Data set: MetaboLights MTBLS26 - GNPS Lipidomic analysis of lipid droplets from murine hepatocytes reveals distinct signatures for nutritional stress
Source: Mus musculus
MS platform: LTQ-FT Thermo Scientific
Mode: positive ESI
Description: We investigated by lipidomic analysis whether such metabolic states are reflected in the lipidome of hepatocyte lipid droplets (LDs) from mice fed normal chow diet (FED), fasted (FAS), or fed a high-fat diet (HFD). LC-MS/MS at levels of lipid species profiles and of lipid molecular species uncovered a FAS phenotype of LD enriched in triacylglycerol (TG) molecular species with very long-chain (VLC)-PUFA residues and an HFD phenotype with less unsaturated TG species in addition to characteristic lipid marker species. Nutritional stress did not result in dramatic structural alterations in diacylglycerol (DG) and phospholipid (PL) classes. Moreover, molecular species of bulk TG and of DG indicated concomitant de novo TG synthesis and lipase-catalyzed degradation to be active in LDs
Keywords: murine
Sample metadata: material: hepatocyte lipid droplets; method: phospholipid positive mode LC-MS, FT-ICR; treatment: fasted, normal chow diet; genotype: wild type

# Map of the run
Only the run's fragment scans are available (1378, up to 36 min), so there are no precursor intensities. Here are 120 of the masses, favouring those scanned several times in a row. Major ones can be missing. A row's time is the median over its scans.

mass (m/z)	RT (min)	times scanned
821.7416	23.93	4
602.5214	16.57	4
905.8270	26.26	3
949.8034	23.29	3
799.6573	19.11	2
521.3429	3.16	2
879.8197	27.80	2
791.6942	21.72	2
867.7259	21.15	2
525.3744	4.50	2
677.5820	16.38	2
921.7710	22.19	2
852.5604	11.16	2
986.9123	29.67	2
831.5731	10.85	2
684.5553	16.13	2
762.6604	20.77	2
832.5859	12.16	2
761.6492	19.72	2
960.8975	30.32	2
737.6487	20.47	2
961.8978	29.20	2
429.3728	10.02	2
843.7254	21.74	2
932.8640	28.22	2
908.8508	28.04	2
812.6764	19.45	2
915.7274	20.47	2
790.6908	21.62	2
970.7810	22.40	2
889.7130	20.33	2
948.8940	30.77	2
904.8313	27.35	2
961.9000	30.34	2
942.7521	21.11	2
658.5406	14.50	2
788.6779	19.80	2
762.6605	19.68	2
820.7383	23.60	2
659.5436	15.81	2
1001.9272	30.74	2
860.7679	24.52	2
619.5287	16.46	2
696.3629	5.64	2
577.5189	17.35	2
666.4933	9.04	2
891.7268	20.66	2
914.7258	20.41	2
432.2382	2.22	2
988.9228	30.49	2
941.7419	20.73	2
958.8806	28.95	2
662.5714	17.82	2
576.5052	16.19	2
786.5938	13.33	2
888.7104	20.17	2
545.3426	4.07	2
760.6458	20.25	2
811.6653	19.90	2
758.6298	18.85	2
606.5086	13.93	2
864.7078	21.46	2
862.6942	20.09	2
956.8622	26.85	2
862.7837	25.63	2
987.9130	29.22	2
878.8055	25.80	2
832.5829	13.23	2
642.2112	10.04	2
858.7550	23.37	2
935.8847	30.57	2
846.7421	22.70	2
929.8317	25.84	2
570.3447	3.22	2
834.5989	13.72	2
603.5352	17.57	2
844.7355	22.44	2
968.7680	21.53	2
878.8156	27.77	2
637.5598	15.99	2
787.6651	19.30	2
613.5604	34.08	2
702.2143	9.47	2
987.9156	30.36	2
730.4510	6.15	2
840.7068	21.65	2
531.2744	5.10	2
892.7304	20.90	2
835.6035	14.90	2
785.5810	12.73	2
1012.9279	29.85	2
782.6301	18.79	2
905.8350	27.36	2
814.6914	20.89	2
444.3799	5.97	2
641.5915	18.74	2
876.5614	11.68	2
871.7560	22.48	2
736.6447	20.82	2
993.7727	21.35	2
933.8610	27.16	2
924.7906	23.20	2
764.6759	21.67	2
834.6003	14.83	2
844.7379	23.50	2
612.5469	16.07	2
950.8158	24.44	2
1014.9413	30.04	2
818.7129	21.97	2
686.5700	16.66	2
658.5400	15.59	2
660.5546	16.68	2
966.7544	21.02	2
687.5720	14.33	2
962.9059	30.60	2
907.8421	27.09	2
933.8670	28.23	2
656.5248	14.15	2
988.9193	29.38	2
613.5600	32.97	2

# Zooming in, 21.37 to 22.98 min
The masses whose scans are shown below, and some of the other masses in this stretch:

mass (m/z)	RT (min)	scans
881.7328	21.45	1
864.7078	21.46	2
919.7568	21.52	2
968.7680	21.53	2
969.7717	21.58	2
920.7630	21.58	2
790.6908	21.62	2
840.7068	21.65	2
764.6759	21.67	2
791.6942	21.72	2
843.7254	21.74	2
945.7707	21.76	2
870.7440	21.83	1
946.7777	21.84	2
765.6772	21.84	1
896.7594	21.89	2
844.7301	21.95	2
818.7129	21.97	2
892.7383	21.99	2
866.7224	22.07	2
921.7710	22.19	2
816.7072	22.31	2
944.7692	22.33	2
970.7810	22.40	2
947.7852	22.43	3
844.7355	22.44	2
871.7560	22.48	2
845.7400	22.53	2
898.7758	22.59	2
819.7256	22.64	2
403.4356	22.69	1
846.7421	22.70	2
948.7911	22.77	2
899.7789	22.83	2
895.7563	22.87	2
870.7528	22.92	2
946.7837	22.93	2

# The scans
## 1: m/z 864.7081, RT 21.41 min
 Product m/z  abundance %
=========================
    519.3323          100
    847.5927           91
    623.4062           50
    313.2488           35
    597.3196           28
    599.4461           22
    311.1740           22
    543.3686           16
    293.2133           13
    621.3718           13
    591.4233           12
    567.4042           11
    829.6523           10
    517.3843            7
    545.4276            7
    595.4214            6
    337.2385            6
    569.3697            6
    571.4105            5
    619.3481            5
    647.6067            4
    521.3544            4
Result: Tentative composition C53H95NNaO6+. This ion alone may not settle the call. Much of the strong signal is not assigned to this ion.

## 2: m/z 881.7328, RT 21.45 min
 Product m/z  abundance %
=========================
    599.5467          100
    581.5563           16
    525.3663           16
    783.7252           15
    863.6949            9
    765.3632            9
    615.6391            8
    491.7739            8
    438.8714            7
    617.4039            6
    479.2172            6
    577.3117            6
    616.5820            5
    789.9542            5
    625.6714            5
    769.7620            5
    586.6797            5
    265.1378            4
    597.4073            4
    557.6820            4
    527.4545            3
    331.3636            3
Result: Tentative composition C55H97N2O6+. This ion alone may not settle the call. (p = 0.55).
Peak assignments:
265.1378 C10H21N2O6+
525.3663 C32H49N2O4+
581.5563 C36H73N2O3+
599.5467 C39H71N2O2+
615.6391 C43H83O+

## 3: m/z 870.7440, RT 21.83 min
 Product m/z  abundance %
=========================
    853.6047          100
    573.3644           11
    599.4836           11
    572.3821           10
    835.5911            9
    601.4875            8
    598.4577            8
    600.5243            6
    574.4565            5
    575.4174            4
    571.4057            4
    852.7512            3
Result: Tentative composition C55H98NO6+. The selected precursor is its M+2 isotope peak.

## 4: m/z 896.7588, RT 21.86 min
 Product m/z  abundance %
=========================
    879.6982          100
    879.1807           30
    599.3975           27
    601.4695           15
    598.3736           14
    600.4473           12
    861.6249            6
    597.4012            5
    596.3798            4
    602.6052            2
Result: Tentative composition C57H100NO6+. The selected precursor is its M+2 isotope peak.

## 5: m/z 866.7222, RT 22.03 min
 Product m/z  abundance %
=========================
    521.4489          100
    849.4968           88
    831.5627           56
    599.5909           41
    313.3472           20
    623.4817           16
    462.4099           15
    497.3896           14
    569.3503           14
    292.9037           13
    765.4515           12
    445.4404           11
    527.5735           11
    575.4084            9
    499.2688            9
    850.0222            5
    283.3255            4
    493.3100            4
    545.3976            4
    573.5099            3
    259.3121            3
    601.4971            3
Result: Tentative composition C55H96NO6+. Much of the strong signal is not assigned to this ion.

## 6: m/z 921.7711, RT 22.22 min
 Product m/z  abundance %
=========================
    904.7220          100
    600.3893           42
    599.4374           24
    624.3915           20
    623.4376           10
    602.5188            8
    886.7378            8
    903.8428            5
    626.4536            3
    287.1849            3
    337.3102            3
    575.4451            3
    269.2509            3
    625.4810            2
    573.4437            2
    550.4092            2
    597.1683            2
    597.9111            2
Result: Tentative composition C63H101O4+.

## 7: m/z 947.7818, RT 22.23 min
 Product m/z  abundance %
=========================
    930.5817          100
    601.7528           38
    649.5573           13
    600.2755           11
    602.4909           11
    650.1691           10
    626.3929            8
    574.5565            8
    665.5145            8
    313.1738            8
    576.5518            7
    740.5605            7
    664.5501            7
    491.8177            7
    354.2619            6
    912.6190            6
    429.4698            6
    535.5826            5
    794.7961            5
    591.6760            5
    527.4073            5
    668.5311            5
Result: Tentative composition C61H104NO6+. The selected precursor is its M+1 isotope peak.

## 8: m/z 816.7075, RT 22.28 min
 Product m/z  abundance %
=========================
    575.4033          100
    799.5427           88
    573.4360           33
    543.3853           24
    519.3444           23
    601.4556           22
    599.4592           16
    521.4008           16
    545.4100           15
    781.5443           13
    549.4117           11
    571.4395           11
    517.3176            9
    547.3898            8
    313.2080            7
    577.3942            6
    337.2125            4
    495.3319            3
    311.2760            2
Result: Tentative composition C51H94NO6+. Much of the strong signal is not assigned to this ion.

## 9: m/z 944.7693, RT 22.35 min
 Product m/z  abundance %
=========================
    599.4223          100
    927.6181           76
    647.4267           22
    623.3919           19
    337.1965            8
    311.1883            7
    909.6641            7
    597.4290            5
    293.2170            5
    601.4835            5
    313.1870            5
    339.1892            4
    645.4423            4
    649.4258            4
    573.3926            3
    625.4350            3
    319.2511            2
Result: Tentative composition C61H102NO6+. A better scan would help confirm this. (p = 0.72).
Peak assignments:
337.1965 C26H25+
601.4835 C38H65O5+
647.4267 C41H59O6+

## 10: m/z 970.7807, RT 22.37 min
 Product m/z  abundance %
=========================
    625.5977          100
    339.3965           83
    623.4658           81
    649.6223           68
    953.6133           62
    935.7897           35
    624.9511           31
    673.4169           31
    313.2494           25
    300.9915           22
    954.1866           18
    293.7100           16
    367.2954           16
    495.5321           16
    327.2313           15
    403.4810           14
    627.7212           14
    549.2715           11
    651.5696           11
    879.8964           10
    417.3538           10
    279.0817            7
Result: Tentative composition C63H104NO6+. A better scan would help confirm this. (p = 0.72).
Peak assignments:
279.0817 C21H11O+
327.2313 C22H31O2+
339.3965 C24H51+
623.4658 C40H63O5+
649.6223 C46H81O+
651.5696 C44H75O3+

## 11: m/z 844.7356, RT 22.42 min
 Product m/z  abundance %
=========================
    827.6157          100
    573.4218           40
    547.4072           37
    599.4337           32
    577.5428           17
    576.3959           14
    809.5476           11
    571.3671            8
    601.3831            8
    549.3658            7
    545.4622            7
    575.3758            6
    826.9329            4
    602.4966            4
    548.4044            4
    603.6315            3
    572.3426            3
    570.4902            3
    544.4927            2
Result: Tentative composition C53H98NO6+. A better scan would help confirm this. Much of the strong signal is not assigned to this ion.

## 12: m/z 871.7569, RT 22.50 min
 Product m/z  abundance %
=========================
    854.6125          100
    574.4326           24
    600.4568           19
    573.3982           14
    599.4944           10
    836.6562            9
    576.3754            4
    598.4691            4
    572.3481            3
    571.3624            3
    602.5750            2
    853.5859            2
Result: Tentative composition C55H100NO6+. The selected precursor is its M+1 isotope peak.

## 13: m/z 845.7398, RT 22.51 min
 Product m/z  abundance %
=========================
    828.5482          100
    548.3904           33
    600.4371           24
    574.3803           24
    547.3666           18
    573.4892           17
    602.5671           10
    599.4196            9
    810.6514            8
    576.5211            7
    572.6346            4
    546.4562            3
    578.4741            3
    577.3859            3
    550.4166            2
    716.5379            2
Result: Tentative composition C53H98NO6+. The selected precursor is its M+1 isotope peak.

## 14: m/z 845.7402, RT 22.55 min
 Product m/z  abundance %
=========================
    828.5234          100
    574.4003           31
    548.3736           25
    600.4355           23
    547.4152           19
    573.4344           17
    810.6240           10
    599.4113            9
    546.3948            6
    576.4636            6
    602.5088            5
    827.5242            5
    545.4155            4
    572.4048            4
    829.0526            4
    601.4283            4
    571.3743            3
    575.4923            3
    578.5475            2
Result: Tentative composition C53H98NO6+. The selected precursor is its M+1 isotope peak.

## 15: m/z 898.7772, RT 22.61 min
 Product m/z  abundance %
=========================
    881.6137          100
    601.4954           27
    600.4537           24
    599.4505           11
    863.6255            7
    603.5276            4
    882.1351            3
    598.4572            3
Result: Tentative composition C57H104NO6+. A better scan would help confirm this. Much of the strong signal is not assigned to this ion.

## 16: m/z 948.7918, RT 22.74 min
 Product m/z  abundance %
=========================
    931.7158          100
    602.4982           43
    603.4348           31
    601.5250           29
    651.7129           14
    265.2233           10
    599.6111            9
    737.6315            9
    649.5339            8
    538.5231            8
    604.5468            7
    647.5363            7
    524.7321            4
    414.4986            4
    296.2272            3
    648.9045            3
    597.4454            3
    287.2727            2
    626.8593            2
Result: Tentative composition C61H106NO6+. A better scan would help confirm this. Much of the strong signal is not assigned to this ion.

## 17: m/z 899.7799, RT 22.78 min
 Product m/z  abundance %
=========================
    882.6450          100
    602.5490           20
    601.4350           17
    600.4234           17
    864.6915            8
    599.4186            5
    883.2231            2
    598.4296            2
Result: Tentative composition C57H104NO6+. The selected precursor is its M+1 isotope peak.

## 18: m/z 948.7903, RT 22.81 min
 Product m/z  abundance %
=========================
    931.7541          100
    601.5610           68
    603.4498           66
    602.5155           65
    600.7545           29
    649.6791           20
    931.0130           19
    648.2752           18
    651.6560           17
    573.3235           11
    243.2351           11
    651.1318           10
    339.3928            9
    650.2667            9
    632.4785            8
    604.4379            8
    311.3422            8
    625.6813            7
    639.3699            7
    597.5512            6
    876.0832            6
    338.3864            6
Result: Tentative composition C61H104NO6+. The selected precursor is its M+2 isotope peak. (p = 0.59)

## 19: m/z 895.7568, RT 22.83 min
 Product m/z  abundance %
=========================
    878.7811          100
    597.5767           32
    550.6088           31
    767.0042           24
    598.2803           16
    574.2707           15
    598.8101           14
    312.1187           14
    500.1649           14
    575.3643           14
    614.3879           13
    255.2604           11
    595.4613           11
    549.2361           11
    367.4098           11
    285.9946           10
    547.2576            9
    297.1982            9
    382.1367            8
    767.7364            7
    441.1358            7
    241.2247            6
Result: Tentative composition C57H100NO6+. The selected precursor is its M+1 isotope peak.

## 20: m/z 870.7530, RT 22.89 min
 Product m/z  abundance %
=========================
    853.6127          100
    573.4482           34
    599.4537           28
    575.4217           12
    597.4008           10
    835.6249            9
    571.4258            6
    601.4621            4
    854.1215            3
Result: Tentative composition C55H100NO6+. Much of the strong signal is not assigned to this ion.

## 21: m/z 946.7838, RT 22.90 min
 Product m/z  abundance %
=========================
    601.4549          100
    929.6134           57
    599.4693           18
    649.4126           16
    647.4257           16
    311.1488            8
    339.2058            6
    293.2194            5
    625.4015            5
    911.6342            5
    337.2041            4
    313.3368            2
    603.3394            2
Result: Tentative composition C61H104NO6+. A better scan would help confirm this. (p = 0.72).
Peak assignments:
311.1488 C16H23O6+
599.4693 C38H63O5+

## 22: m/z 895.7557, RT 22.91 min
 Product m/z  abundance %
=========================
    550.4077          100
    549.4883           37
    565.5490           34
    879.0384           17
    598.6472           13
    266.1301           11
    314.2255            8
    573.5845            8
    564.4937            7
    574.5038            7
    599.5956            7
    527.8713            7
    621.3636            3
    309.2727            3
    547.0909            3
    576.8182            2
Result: Tentative composition C57H100NO6+. The selected precursor is its M+1 isotope peak. (p = 0.55)

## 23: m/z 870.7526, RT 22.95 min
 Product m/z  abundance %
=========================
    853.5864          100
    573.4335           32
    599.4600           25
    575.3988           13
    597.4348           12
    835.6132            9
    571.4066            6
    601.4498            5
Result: Tentative composition C55H100NO6+. A better scan would help confirm this. Much of the strong signal is not assigned to this ion.

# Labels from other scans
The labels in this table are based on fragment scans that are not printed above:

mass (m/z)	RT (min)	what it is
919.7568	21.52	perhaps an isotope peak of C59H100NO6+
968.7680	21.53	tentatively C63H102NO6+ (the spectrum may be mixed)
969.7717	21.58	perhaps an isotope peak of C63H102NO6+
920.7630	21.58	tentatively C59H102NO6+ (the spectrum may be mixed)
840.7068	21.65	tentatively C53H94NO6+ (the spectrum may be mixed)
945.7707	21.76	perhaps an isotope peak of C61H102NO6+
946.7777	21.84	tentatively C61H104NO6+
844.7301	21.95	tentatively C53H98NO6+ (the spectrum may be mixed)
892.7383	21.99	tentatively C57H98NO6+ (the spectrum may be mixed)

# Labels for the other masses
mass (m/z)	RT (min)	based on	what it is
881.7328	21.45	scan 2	tentatively C55H97N2O6+
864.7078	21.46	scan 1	tentatively C53H95NNaO6+ (the spectrum may be mixed)
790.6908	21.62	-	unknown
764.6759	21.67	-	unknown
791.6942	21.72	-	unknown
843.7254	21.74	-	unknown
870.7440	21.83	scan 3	perhaps an isotope peak of C55H98NO6+
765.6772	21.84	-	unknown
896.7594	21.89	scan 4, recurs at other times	perhaps an isotope peak of C57H100NO6+ (perhaps background, or a peak's tail)
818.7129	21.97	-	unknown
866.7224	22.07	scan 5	tentatively C55H96NO6+ (the spectrum may be mixed)
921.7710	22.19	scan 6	tentatively C63H101O4+
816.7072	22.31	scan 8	tentatively C51H94NO6+ (the spectrum may be mixed)
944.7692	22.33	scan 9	tentatively C61H102NO6+
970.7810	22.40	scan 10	tentatively C63H104NO6+
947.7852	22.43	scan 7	perhaps an isotope peak of C61H104NO6+
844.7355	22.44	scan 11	tentatively C53H98NO6+ (the spectrum may be mixed)
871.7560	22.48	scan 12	perhaps an isotope peak of C55H100NO6+
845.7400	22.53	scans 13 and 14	perhaps an isotope peak of C53H98NO6+
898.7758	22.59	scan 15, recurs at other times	tentatively C57H104NO6+ (the spectrum may be mixed) (perhaps background, or a peak's tail)
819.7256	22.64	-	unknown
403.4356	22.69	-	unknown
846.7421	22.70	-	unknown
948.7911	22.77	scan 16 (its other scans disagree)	tentatively C61H106NO6+ (the spectrum may be mixed)
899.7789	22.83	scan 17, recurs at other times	perhaps an isotope peak of C57H104NO6+ (perhaps background, or a peak's tail)
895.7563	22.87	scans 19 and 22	perhaps an isotope peak of C57H100NO6+
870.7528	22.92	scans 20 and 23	tentatively C55H100NO6+ (the spectrum may be mixed)
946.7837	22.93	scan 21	tentatively C61H104NO6+